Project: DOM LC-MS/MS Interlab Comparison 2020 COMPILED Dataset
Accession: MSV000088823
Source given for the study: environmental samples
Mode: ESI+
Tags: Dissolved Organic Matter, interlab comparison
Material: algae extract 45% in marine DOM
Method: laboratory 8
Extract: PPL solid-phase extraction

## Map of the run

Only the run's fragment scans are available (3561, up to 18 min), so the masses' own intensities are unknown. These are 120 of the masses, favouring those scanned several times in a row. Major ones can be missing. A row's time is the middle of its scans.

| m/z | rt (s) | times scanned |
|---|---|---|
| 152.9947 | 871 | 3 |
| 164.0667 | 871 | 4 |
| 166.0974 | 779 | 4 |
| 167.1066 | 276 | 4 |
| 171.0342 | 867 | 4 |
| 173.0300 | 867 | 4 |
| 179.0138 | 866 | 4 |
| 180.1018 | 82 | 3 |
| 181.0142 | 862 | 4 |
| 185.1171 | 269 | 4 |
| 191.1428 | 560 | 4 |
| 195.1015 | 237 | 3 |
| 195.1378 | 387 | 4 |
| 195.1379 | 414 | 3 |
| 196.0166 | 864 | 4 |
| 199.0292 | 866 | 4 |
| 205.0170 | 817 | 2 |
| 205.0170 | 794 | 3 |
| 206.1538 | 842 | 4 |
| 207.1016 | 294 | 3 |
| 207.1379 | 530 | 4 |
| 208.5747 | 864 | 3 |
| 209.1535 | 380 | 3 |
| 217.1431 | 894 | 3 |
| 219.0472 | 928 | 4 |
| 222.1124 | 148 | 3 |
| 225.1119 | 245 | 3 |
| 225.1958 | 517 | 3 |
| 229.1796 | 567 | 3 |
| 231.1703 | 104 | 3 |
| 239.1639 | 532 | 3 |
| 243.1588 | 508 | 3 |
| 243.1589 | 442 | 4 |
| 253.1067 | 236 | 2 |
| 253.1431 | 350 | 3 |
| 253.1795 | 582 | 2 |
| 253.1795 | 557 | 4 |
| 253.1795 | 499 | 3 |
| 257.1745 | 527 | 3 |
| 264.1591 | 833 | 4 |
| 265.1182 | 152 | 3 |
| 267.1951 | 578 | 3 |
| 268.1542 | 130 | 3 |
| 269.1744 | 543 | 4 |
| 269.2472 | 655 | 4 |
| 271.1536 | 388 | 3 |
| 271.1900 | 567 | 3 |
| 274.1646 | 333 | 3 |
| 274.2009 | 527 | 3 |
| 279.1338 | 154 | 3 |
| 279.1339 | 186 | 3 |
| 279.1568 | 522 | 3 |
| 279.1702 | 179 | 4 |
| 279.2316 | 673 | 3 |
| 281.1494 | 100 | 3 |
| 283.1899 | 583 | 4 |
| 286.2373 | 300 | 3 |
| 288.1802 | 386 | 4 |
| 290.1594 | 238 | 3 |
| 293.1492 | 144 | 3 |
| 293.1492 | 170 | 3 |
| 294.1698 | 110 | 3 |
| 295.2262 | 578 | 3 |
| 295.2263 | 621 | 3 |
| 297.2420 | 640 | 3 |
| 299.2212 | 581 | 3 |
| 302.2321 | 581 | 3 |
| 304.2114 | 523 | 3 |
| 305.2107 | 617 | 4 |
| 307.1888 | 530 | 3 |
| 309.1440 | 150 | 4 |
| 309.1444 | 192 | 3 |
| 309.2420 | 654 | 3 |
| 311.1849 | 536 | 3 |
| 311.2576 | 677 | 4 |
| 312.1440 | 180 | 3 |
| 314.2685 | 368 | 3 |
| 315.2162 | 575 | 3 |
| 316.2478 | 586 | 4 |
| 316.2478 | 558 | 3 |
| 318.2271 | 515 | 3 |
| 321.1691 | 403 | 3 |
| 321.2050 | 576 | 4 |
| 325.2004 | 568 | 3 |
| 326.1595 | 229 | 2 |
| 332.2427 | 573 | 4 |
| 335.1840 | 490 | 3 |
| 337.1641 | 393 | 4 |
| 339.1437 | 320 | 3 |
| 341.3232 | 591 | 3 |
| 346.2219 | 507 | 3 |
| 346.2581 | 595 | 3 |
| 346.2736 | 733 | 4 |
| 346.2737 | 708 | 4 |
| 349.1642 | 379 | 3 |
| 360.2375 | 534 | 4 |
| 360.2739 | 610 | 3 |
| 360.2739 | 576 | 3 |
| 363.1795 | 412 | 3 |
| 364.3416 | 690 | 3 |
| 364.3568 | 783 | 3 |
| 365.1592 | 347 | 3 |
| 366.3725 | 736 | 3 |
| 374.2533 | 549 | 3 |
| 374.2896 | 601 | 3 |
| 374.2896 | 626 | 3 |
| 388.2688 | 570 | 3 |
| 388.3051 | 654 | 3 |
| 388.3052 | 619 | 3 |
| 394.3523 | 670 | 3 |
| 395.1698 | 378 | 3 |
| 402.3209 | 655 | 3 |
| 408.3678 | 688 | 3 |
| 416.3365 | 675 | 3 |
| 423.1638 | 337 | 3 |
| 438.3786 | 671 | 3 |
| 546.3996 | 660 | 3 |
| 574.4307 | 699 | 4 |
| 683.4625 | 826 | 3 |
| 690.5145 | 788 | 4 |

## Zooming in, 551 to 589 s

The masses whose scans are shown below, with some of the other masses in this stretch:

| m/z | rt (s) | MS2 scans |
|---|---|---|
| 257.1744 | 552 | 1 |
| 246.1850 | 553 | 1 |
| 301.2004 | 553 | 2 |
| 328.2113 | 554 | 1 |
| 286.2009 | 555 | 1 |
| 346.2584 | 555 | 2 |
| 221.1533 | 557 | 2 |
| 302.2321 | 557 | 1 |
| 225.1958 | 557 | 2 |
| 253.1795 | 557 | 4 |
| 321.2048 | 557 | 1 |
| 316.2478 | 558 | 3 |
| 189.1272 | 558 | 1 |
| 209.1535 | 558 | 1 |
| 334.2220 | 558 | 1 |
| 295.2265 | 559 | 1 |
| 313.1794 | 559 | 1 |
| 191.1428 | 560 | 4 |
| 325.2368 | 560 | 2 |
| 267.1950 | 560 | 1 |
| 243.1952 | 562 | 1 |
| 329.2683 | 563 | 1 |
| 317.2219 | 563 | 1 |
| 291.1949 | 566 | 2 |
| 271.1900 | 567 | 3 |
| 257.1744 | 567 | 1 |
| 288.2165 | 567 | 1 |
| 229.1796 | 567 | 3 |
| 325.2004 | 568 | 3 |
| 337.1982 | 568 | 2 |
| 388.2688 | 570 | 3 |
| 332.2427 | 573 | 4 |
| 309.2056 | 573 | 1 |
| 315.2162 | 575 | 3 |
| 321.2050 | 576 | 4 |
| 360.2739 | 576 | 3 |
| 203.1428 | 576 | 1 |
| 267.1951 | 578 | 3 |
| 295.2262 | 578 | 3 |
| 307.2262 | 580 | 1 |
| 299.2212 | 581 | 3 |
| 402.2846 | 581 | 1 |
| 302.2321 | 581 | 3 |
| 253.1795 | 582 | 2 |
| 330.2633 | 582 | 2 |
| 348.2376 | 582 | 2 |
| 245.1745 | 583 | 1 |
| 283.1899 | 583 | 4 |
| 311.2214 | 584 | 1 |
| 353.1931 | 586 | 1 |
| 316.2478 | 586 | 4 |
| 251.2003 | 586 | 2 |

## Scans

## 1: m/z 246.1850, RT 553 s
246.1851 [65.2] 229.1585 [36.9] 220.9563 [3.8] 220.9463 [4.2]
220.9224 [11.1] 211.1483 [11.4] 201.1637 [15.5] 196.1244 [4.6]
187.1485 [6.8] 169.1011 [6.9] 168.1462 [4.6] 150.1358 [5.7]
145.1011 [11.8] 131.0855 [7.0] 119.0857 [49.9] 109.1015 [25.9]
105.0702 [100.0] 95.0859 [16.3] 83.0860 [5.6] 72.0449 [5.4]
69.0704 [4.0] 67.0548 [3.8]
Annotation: The ion is C16H24NO+. Estimated probability 1.00.
Peaks:
246.1851 = precursor
229.1585 = C16H21O+ (NH3 lost)
211.1483 = C16H19+ (H2O + NH3 lost)
201.1637 = C15H21+ (CH3NO lost)
187.1485 = C14H19+ (C2H5NO lost)
169.1011 = C13H13+
145.1011 = C11H13+
131.0855 = C10H11+
119.0857 = C9H11+
109.1015 = C8H13+
105.0702 = C8H9+
95.0859 = C7H11+
83.0860 = C6H11+
72.0449 = C3H6NO+

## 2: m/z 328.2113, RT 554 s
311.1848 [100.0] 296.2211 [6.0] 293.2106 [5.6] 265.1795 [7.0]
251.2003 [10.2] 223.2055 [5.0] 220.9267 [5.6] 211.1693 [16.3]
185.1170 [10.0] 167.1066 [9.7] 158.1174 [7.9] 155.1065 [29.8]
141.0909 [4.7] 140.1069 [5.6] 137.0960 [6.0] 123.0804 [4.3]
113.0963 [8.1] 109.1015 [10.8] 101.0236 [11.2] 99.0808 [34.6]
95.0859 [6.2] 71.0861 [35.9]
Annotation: Likely formula C17H26O5 ([M+NH4]+, ion C17H30NO5+). Estimated probability 0.85.
Peaks:
311.1848 = C17H27O5+ (NH3 lost)
265.1795 = C16H25O3+ (CH5NO2 lost)
251.2003 = C16H27O2+ (CH3NO3 lost)
223.2055 = C15H27O+
211.1693 = C13H23O2+
185.1170 = C10H17O3+
167.1066 = C10H15O2+
158.1174 = C8H16NO2+
155.1065 = C9H15O2+
141.0909 = C8H13O2+
137.0960 = C9H13O+
123.0804 = C8H11O+
113.0963 = C7H13O+
109.1015 = C8H13+
101.0236 = C4H5O3+
99.0808 = C6H11O+
95.0859 = C7H11+
71.0861 = C5H11+

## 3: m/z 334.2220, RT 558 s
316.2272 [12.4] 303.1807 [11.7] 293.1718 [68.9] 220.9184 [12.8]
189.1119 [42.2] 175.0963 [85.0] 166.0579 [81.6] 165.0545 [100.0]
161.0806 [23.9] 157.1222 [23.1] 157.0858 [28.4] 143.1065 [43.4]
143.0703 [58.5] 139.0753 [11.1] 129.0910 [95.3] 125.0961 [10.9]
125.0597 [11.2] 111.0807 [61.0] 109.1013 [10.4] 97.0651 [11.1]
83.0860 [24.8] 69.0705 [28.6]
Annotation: Likely formula C16H28O6 ([M+NH4]+, ion C16H32NO6+). Estimated probability 0.95.
Peaks:
303.1807 = C15H27O6+ (CH5N lost)
189.1119 = C9H17O4+
175.0963 = C8H15O4+
165.0545 = C9H9O3+
161.0806 = C7H13O4+
157.1222 = C9H17O2+
157.0858 = C8H13O3+
143.1065 = C8H15O2+
143.0703 = C7H11O3+
139.0753 = C8H11O2+
129.0910 = C7H13O2+
125.0961 = C8H13O+
125.0597 = C7H9O2+
111.0807 = C7H11O+
109.1013 = C8H13+
97.0651 = C6H9O+
83.0860 = C6H11+
69.0705 = C5H9+

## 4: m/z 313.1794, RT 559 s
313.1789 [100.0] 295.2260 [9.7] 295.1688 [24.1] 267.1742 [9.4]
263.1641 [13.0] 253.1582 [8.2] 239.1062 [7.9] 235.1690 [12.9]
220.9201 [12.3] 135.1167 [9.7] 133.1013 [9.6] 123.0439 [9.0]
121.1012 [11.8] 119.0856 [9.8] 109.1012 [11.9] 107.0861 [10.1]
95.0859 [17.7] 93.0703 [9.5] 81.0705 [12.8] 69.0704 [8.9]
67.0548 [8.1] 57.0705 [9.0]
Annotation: The ion is C20H25O3+. Estimated probability 1.00.
Peaks:
313.1789 = precursor
295.1688 = C20H23O2+ (H2O lost)
267.1742 = C19H23O+ (CH2O2 lost)
263.1641 = C16H23O3+ (C4H2 lost)
253.1582 = C18H21O+ (C2H4O2 lost)
239.1062 = C16H15O2+ (C4H10O lost)
135.1167 = C10H15+
133.1013 = C10H13+
123.0439 = C7H7O2+
121.1012 = C9H13+
119.0856 = C9H11+
109.1012 = C8H13+
107.0861 = C8H11+
95.0859 = C7H11+
93.0703 = C7H9+
81.0705 = C6H9+
69.0704 = C5H9+
67.0548 = C5H7+
57.0705 = C4H9+

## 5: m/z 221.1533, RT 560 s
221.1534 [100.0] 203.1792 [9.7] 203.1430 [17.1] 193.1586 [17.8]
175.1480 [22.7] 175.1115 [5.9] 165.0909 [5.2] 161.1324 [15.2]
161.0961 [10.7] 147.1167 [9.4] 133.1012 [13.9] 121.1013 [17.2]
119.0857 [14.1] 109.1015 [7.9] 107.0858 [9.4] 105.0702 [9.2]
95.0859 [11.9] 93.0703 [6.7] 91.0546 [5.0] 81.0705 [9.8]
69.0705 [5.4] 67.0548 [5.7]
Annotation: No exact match. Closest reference: 5-hydroxyculmorin, CC1(C)C(O)CCC2(C)C3C(O)CC2(C)C(O)C31 ([M+H-2H2O]+ 219.1743), shifted by +1.9793 (+O -CH2). (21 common, 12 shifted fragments) Ion formula C14H21O2+. The scaffold is a hypothesis.
Peaks:
221.1534 = precursor
203.1430 = C14H19O+ (H2O lost)
193.1586 = C13H21O+ (CO lost)
175.1480 = C13H19+ (CH2O2 lost)
175.1115 = C12H15O+ (C2H6O lost)
165.0909 = C10H13O2+ (C4H8 lost)
161.1324 = C12H17+ (C2H4O2 lost)
161.0961 = C11H13O+ (C3H8O lost)
147.1167 = C11H15+ (C3H6O2 lost)
133.1012 = C10H13+ (C4H8O2 lost)
121.1013 = C9H13+
119.0857 = C9H11+
109.1015 = C8H13+
107.0858 = C8H11+
105.0702 = C8H9+
95.0859 = C7H11+
93.0703 = C7H9+
91.0546 = C7H7+
81.0705 = C6H9+
69.0705 = C5H9+

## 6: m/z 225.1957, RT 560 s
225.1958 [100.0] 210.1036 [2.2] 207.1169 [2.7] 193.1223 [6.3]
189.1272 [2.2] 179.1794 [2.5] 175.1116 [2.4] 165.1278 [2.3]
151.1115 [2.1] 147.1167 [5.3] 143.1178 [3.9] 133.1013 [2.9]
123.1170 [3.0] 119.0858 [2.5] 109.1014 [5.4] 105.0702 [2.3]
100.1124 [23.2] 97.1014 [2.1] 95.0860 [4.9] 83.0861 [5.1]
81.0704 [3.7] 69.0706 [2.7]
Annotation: Likely formula C13H24N2O ([M+H]+, ion C13H25N2O+). Estimated probability 0.98.
Peaks:
225.1958 = precursor
165.1278 = C11H17O+ (C2H8N2 lost)
151.1115 = C10H15O+ (C3H10N2 lost)
147.1167 = C11H15+
143.1178 = C7H15N2O+ (C6H10 lost)
133.1013 = C10H13+
123.1170 = C9H15+
119.0858 = C9H11+
109.1014 = C8H13+
105.0702 = C8H9+
100.1124 = C6H14N+
97.1014 = C7H13+
95.0860 = C7H11+
83.0861 = C6H11+
81.0704 = C6H9+
69.0706 = C5H9+
Possible structures for C13H24N2O [M+H]+ (probability):
0.10 Dicyclohexylurea, O=C(NC1CCCCC1)NC1CCCCC1
0.90 something else

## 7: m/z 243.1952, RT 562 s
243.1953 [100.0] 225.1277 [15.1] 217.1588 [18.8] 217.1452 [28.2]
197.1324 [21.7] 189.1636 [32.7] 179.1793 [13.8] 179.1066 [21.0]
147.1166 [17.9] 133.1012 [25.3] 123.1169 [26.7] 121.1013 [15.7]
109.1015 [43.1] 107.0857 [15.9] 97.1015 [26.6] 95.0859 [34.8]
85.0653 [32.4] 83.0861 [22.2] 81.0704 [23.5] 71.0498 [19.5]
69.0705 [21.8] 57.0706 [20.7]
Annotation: Likely formula C14H26O3 ([M+H]+, ion C14H27O3+). Estimated probability 0.87.
Peaks:
243.1953 = precursor
189.1636 = C14H21+ (3 H2O lost)
179.1793 = C13H23+ (CH2O2 + H2O lost)
147.1166 = C11H15+
133.1012 = C10H13+
123.1169 = C9H15+
121.1013 = C9H13+
109.1015 = C8H13+
107.0857 = C8H11+
97.1015 = C7H13+
95.0859 = C7H11+
85.0653 = C5H9O+
83.0861 = C6H11+
81.0704 = C6H9+
71.0498 = C4H7O+
69.0705 = C5H9+
57.0706 = C4H9+

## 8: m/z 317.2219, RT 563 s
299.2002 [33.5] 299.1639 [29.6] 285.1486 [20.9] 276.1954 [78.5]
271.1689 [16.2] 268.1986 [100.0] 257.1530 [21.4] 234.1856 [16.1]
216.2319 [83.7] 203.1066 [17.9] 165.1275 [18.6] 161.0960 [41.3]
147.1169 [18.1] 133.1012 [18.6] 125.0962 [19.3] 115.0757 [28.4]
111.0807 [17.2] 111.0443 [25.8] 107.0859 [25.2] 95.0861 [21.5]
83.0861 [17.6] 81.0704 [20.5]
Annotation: Low-mass fragments fit 165.1275 C11H17O+, 161.0960 C11H13O+, 147.1169 C11H15+, 133.1012 C10H13+, 125.0962 C8H13O+, 115.0757 C6H11O2+, 111.0807 C7H11O+, 111.0443 C6H7O2+, 107.0859 C8H11+, 95.0861 C7H11+, 83.0861 C6H11+, 81.0704 C6H9+. Formula: undetermined. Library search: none.

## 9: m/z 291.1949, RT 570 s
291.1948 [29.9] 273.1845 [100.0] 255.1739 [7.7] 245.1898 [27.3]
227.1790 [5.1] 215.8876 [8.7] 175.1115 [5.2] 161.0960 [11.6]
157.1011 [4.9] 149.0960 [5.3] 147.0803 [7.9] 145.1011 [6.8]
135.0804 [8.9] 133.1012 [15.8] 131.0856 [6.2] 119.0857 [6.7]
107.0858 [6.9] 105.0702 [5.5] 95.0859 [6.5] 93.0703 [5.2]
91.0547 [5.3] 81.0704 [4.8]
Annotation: Level 3: related to the [M+H-H2O]+ ion of Prostaglandin A1, CCCCCC(O)C=CC1C=CC(=O)C1CCCCCCC(=O)O, with -C2H4 (-28.0313 Da). 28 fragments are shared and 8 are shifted. Ion formula C18H27O3+. Treat the relationship as a lead only.
Peaks:
291.1948 = precursor
273.1845 = C18H25O2+ (H2O lost)
255.1739 = C18H23O+ (2 H2O lost)
245.1898 = C17H25O+ (CH2O2 lost)
227.1790 = C17H23+ (CH2O2 + H2O lost)
175.1115 = C12H15O+
161.0960 = C11H13O+
157.1011 = C12H13+
147.0803 = C10H11O+
145.1011 = C11H13+
135.0804 = C9H11O+
133.1012 = C10H13+
131.0856 = C10H11+
119.0857 = C9H11+
107.0858 = C8H11+
105.0702 = C8H9+
95.0859 = C7H11+
93.0703 = C7H9+
91.0547 = C7H7+
81.0704 = C6H9+

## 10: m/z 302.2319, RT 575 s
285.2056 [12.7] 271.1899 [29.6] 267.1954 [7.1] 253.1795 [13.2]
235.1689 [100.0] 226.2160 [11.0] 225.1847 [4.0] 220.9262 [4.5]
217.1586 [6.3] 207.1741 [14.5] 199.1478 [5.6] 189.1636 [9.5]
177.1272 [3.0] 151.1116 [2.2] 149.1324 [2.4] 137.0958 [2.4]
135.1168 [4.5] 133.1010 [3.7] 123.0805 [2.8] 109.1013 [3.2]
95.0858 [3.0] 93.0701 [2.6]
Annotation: Likely formula C16H28O4 ([M+NH4]+, ion C16H32NO4+). Estimated probability 0.98.
Peaks:
285.2056 = C16H29O4+ (NH3 lost)
271.1899 = C15H27O4+ (CH5N lost)
267.1954 = C16H27O3+ (H2O + NH3 lost)
253.1795 = C15H25O3+
235.1689 = C15H23O2+
226.2160 = C14H28NO+ (C2H4O3 lost)
225.1847 = C14H25O2+ (C2H7NO2 lost)
217.1586 = C15H21O+
207.1741 = C14H23O+
199.1478 = C15H19+
189.1636 = C14H21+
135.1168 = C10H15+

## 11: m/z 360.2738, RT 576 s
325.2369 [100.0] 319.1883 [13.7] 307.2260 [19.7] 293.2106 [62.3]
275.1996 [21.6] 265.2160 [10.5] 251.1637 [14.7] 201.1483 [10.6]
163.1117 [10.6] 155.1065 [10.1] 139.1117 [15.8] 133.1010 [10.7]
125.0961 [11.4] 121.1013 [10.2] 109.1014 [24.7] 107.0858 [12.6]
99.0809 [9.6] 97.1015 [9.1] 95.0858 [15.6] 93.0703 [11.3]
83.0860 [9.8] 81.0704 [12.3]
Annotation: Likely formula C19H34O5 ([M+NH4]+, ion C19H38NO5+). Estimated probability 0.96.
Peaks:
325.2369 = C19H33O4+ (H2O + NH3 lost)
293.2106 = C18H29O3+
265.2160 = C17H29O2+
201.1483 = C11H21O3+
163.1117 = C11H15O+
155.1065 = C9H15O2+
139.1117 = C9H15O+
133.1010 = C10H13+
125.0961 = C8H13O+
121.1013 = C9H13+
109.1014 = C8H13+
107.0858 = C8H11+
99.0809 = C6H11O+
97.1015 = C7H13+
95.0858 = C7H11+
93.0703 = C7H9+
83.0860 = C6H11+
81.0704 = C6H9+

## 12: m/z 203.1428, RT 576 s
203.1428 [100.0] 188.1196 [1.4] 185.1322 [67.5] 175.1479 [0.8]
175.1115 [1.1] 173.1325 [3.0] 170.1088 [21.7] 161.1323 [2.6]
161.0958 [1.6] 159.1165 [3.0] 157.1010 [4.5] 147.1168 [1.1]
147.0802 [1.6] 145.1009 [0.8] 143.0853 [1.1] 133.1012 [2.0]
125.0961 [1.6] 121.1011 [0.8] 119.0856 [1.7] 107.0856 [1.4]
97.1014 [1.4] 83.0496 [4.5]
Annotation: The ion is C14H19O+. Estimated probability 1.00.
Peaks:
203.1428 = precursor
185.1322 = C14H17+ (H2O lost)
173.1325 = C13H17+ (CH2O lost)
170.1088 = C13H14+•
159.1165 = C12H15+ (C2H4O lost)
157.1010 = C12H13+ (C2H6O lost)
83.0496 = C5H7O+

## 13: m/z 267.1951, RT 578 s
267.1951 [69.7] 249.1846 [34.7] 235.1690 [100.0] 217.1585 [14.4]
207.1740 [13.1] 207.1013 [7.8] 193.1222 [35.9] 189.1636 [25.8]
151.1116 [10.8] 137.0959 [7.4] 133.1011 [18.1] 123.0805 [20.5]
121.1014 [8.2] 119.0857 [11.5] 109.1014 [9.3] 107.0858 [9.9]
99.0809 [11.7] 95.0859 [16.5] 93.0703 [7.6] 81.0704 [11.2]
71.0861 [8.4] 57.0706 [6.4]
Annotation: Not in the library, but it fragments like Methyl jasmonate (CCC=CCC1C(=O)CCC1CC(=O)OC) offset by +42.0470 = +C3H6. (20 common, 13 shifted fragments) That gives C16H26O3 ([M+H]+). Treat the relationship as a lead only.
Peaks:
267.1951 = precursor
249.1846 = C16H25O2+ (H2O lost)
235.1690 = C15H23O2+ (CH4O lost)
217.1585 = C15H21O+
207.1740 = C14H23O+ (C2H4O2 lost)
193.1222 = C12H17O2+ (C4H10O lost)
189.1636 = C14H21+ (C2H6O3 lost)
151.1116 = C10H15O+
137.0959 = C9H13O+
133.1011 = C10H13+
123.0805 = C8H11O+
121.1014 = C9H13+
119.0857 = C9H11+
109.1014 = C8H13+
107.0858 = C8H11+
99.0809 = C6H11O+
95.0859 = C7H11+
93.0703 = C7H9+
81.0704 = C6H9+
57.0706 = C4H9+

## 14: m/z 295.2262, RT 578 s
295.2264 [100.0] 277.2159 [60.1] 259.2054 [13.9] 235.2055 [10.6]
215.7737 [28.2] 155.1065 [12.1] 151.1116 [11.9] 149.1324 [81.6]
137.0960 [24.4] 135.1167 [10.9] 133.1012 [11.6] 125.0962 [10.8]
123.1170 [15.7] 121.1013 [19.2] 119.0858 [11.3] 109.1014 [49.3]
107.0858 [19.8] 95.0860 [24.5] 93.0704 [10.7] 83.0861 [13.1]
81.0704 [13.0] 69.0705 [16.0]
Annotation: The ion is C18H31O3+. Estimated probability 1.00.
Peaks:
295.2264 = precursor
277.2159 = C18H29O2+ (H2O lost)
259.2054 = C18H27O+ (2 H2O lost)
235.2055 = C16H27O+ (C2H4O2 lost)
155.1065 = C9H15O2+
151.1116 = C10H15O+
149.1324 = C11H17+
137.0960 = C9H13O+
135.1167 = C10H15+
133.1012 = C10H13+
125.0962 = C8H13O+
123.1170 = C9H15+
121.1013 = C9H13+
119.0858 = C9H11+
109.1014 = C8H13+
107.0858 = C8H11+
95.0860 = C7H11+
93.0704 = C7H9+
83.0861 = C6H11+
81.0704 = C6H9+
69.0705 = C5H9+

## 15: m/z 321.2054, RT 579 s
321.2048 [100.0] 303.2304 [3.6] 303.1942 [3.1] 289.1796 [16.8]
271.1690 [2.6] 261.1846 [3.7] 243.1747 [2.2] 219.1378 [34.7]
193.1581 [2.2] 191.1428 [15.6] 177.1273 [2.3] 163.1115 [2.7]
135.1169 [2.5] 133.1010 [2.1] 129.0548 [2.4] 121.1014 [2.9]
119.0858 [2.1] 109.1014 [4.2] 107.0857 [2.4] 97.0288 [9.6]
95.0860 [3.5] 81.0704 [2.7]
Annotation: The ion is C19H29O4+. Estimated probability 1.00.
Peaks:
321.2048 = precursor
289.1796 = C18H25O3+ (CH4O lost)
271.1690 = C18H23O2+
261.1846 = C17H25O2+ (C2H4O2 lost)
243.1747 = C17H23O+ (C2H6O3 lost)
219.1378 = C14H19O2+
193.1581 = C13H21O+
191.1428 = C13H19O+
177.1273 = C12H17O+
163.1115 = C11H15O+
135.1169 = C10H15+
133.1010 = C10H13+
129.0548 = C6H9O3+
121.1014 = C9H13+
119.0858 = C9H11+
109.1014 = C8H13+
107.0857 = C8H11+
97.0288 = C5H5O2+
95.0860 = C7H11+
81.0704 = C6H9+

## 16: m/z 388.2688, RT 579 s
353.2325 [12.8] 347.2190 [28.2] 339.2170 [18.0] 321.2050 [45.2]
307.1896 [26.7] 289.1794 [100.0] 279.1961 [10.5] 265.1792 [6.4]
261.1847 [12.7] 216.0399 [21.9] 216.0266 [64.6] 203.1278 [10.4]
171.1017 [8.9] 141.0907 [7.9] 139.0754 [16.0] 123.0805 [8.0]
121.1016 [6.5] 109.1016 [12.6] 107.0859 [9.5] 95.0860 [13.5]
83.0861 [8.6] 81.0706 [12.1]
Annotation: Likely formula C20H34O6 ([M+NH4]+, ion C20H38NO6+). Estimated probability 0.93.
Peaks:
353.2325 = C20H33O5+ (H2O + NH3 lost)
339.2170 = C19H31O5+
289.1794 = C18H25O3+
279.1961 = C17H27O3+
261.1847 = C17H25O2+
203.1278 = C10H19O4+
171.1017 = C9H15O3+
141.0907 = C8H13O2+
139.0754 = C8H11O2+
123.0805 = C8H11O+
121.1016 = C9H13+
109.1016 = C8H13+
107.0859 = C8H11+
95.0860 = C7H11+
83.0861 = C6H11+
81.0706 = C6H9+

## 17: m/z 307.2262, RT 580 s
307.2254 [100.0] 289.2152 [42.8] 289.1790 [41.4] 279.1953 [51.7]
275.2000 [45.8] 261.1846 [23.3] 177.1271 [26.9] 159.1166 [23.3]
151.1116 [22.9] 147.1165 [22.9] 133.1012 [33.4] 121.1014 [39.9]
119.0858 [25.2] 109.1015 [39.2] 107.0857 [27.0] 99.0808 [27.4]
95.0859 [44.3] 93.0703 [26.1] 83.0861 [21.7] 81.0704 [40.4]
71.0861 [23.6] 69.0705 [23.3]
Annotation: Elutes with scan 11, and together they fit one molecule, C19H34O5, as [M+NH4]+ there and [M+H-2H2O]+ here. The ion is then C19H31O3+.
Peaks:
307.2254 = precursor
279.1953 = C17H27O3+ (C2H4 lost)
261.1846 = C17H25O2+ (C2H6O lost)
177.1271 = C12H17O+
159.1166 = C12H15+
151.1116 = C10H15O+
147.1165 = C11H15+
133.1012 = C10H13+
121.1014 = C9H13+
119.0858 = C9H11+
109.1015 = C8H13+
107.0857 = C8H11+
99.0808 = C6H11O+
95.0859 = C7H11+
93.0703 = C7H9+
83.0861 = C6H11+
81.0704 = C6H9+
71.0861 = C5H11+
69.0705 = C5H9+

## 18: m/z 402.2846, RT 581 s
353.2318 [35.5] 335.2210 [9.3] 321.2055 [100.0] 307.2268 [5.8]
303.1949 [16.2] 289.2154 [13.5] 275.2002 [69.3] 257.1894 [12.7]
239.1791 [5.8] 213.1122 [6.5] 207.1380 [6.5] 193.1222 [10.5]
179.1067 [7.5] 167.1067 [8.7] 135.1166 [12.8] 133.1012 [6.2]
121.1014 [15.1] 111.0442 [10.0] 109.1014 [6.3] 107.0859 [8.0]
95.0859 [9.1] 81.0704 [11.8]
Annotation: Likely formula C21H36O6 ([M+NH4]+, ion C21H40NO6+). Estimated probability 0.99.
Peaks:
353.2318 = C20H33O5+
321.2055 = C19H29O4+
307.2268 = C19H31O3+
303.1949 = C19H27O3+
275.2002 = C18H27O2+
257.1894 = C18H25O+
239.1791 = C18H23+
213.1122 = C11H17O4+
207.1380 = C13H19O2+
193.1222 = C12H17O2+
179.1067 = C11H15O2+
167.1067 = C10H15O2+
135.1166 = C10H15+
133.1012 = C10H13+
121.1014 = C9H13+
111.0442 = C6H7O2+
109.1014 = C8H13+
107.0859 = C8H11+
95.0859 = C7H11+
81.0704 = C6H9+

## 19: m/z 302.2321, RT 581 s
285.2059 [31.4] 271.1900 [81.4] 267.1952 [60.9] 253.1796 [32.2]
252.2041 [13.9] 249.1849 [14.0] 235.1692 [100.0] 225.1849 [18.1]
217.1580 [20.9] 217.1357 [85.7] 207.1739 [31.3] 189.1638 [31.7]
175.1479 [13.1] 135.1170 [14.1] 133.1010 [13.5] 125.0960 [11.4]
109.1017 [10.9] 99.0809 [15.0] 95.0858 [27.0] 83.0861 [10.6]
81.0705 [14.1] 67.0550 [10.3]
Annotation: Likely formula C16H28O4 ([M+NH4]+, ion C16H32NO4+). Estimated probability 0.96.
Peaks:
285.2059 = C16H29O4+ (NH3 lost)
271.1900 = C15H27O4+ (CH5N lost)
267.1952 = C16H27O3+ (H2O + NH3 lost)
253.1796 = C15H25O3+
249.1849 = C16H25O2+ (2 H2O + NH3 lost)
235.1692 = C15H23O2+
225.1849 = C14H25O2+ (C2H7NO2 lost)
217.1580 = C15H21O+
207.1739 = C14H23O+
189.1638 = C14H21+
175.1479 = C13H19+
135.1170 = C10H15+
133.1010 = C10H13+
125.0960 = C8H13O+
109.1017 = C8H13+
99.0809 = C6H11O+
95.0858 = C7H11+
83.0861 = C6H11+
81.0705 = C6H9+
67.0550 = C5H7+

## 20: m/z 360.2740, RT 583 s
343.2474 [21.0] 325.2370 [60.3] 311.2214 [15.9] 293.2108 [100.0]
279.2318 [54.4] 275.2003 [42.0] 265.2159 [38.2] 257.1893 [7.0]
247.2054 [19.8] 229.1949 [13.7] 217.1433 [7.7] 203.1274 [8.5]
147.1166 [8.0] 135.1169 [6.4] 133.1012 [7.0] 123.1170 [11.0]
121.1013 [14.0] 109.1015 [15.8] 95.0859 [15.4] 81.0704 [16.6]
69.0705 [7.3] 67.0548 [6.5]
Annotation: The ion is C19H38NO5+. Estimated probability 1.00.
Peaks:
343.2474 = C19H35O5+ (NH3 lost)
325.2370 = C19H33O4+ (H2O + NH3 lost)
311.2214 = C18H31O4+
293.2108 = C18H29O3+
279.2318 = C18H31O2+
275.2003 = C18H27O2+
265.2159 = C17H29O2+
247.2054 = C17H27O+
229.1949 = C17H25+
217.1433 = C11H21O4+
203.1274 = C10H19O4+
147.1166 = C11H15+
135.1169 = C10H15+
133.1012 = C10H13+
123.1170 = C9H15+
121.1013 = C9H13+
109.1015 = C8H13+
95.0859 = C7H11+
81.0704 = C6H9+
69.0705 = C5H9+
67.0548 = C5H7+

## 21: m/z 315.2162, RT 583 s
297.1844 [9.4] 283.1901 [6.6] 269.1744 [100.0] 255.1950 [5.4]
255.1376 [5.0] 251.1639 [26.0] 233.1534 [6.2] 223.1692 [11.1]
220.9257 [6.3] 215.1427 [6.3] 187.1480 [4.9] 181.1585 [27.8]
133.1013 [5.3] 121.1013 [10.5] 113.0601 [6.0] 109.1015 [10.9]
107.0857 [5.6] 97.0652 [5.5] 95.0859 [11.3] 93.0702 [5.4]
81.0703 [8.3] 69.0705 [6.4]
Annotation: Likely formula C17H30O5 ([M+H]+, ion C17H31O5+). Estimated probability 0.92.
Peaks:
283.1901 = C16H27O4+ (CH4O lost)
269.1744 = C15H25O4+ (C2H6O lost)
255.1950 = C15H27O3+ (C2H4O2 lost)
251.1639 = C15H23O3+
233.1534 = C15H21O2+
223.1692 = C14H23O2+ (C3H8O3 lost)
215.1427 = C15H19O+
187.1480 = C14H19+
181.1585 = C12H21O+
133.1013 = C10H13+
121.1013 = C9H13+
113.0601 = C6H9O2+
109.1015 = C8H13+
107.0857 = C8H11+
97.0652 = C6H9O+
95.0859 = C7H11+
93.0702 = C7H9+
81.0703 = C6H9+
69.0705 = C5H9+

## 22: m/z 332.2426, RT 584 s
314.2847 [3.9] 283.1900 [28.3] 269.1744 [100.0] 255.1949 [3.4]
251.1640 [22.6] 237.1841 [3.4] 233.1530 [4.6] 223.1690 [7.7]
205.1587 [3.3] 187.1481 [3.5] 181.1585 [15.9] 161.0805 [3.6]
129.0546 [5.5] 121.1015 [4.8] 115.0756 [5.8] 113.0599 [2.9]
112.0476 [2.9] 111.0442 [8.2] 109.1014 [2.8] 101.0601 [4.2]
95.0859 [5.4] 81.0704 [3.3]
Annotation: Comes out with scan 21, and the two masses fit one molecule, C17H30O5, as [M+H]+ there and [M+NH4]+ here. So this ion is probably C17H34NO5+.
Peaks:
283.1900 = C16H27O4+
269.1744 = C15H25O4+
251.1640 = C15H23O3+
233.1530 = C15H21O2+
223.1690 = C14H23O2+
181.1585 = C12H21O+
129.0546 = C6H9O3+
121.1015 = C9H13+
115.0756 = C6H11O2+
111.0442 = C6H7O2+
101.0601 = C5H9O2+
95.0859 = C7H11+

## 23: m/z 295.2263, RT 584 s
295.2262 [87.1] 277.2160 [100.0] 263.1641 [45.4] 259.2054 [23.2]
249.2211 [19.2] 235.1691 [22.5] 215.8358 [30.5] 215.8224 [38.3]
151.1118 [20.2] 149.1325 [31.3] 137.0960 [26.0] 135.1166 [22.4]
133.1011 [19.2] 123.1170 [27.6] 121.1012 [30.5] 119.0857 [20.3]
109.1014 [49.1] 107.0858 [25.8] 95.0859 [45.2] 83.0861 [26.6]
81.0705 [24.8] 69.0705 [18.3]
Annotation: The ion is C18H31O3+. Estimated probability 1.00.
Peaks:
295.2262 = precursor
277.2160 = C18H29O2+ (H2O lost)
259.2054 = C18H27O+ (2 H2O lost)
249.2211 = C17H29O+ (CH2O2 lost)
235.1691 = C15H23O2+ (C3H8O lost)
151.1118 = C10H15O+
149.1325 = C11H17+
137.0960 = C9H13O+
135.1166 = C10H15+
133.1011 = C10H13+
123.1170 = C9H15+
121.1012 = C9H13+
119.0857 = C9H11+
109.1014 = C8H13+
107.0858 = C8H11+
95.0859 = C7H11+
83.0861 = C6H11+
81.0705 = C6H9+
69.0705 = C5H9+

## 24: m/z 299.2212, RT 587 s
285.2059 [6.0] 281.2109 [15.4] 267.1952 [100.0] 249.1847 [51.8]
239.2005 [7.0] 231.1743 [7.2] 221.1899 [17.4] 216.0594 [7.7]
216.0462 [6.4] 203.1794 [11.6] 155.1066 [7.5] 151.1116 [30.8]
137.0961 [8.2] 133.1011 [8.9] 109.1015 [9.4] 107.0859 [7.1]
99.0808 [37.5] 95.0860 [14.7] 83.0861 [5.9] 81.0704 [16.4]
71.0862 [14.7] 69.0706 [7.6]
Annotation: The ion is C17H31O4+. Estimated probability 1.00.
Peaks:
285.2059 = C16H29O4+ (CH2 lost)
281.2109 = C17H29O3+ (H2O lost)
267.1952 = C16H27O3+ (CH4O lost)
249.1847 = C16H25O2+
239.2005 = C15H27O2+ (C2H4O2 lost)
231.1743 = C16H23O+
221.1899 = C15H25O+ (C2H6O3 lost)
203.1794 = C15H23+
155.1066 = C9H15O2+
151.1116 = C10H15O+
137.0961 = C9H13O+
133.1011 = C10H13+
109.1015 = C8H13+
107.0859 = C8H11+
99.0808 = C6H11O+
95.0860 = C7H11+
83.0861 = C6H11+
81.0704 = C6H9+
71.0862 = C5H11+
69.0706 = C5H9+

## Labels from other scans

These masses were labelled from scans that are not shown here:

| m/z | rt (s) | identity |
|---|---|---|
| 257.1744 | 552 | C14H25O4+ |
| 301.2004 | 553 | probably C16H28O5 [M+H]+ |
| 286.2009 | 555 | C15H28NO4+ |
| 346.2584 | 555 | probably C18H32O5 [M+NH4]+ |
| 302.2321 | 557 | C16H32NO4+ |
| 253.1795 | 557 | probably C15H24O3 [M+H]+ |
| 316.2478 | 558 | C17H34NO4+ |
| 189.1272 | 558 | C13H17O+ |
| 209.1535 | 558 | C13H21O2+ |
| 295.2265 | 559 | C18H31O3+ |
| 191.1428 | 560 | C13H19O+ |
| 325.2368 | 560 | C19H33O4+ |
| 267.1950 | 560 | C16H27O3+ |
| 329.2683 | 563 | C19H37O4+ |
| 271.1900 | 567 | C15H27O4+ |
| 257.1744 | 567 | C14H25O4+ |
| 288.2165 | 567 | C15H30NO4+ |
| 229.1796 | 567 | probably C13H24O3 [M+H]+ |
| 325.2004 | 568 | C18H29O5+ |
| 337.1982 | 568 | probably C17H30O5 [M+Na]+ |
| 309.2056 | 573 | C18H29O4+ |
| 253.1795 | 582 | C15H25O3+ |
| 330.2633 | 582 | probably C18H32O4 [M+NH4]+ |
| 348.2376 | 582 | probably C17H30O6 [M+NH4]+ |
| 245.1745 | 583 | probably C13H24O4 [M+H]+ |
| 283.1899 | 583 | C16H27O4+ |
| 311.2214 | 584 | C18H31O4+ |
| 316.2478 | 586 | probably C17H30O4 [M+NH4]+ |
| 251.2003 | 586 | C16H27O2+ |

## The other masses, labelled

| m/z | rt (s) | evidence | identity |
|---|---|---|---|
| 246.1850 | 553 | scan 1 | C16H24NO+ |
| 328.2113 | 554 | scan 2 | probably C17H26O5 [M+NH4]+ |
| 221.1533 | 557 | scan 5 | C14H21O2+ |
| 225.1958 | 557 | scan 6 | probably C13H24N2O [M+H]+ |
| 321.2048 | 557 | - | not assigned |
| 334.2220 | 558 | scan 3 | probably C16H28O6 [M+NH4]+ |
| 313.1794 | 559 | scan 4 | C20H25O3+ |
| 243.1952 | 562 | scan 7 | probably C14H26O3 [M+H]+ |
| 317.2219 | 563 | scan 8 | not assigned |
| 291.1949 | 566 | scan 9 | C18H27O3+ |
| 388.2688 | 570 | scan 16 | probably C20H34O6 [M+NH4]+ |
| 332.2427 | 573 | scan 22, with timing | probably [M+NH4]+ of the molecule that gives 315.2162 (C17H30O5) |
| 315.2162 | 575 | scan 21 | probably C17H30O5 [M+H]+ |
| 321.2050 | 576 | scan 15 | C19H29O4+ |
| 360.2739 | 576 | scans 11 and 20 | probably C19H34O5 [M+NH4]+ |
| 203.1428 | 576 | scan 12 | C14H19O+ |
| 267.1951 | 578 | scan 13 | probably C16H26O3 [M+H]+ |
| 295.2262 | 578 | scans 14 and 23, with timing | probably [M+H-H2O]+ of the molecule that gives 330.2633 (C18H32O4) |
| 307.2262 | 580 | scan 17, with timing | probably [M+H-2H2O]+ of the molecule that gives 360.2739 (C19H34O5) |
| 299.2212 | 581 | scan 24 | C17H31O4+ |
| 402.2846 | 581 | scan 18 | probably C21H36O6 [M+NH4]+ |
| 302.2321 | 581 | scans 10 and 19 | probably C16H28O4 [M+NH4]+ |
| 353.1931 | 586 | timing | probably [M+Na]+ of the molecule that gives 348.2376 (C17H30O6) |

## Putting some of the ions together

- At 575 s, 2 masses probably come from one molecule, C17H30O5: 315.2162 [M+H]+ and 332.2427 [M+NH4]+.
- At 576 s, 2 masses probably come from one molecule, C19H34O5: 360.2739 [M+NH4]+ and 307.2262 [M+H-2H2O]+.
- At 582 s, 2 masses probably come from one molecule, C18H32O4: 330.2633 [M+NH4]+ and 295.2262 [M+H-H2O]+.
- At 582 s, 2 masses probably come from one molecule, C17H30O6: 348.2376 [M+NH4]+ and 353.1931 [M+Na]+.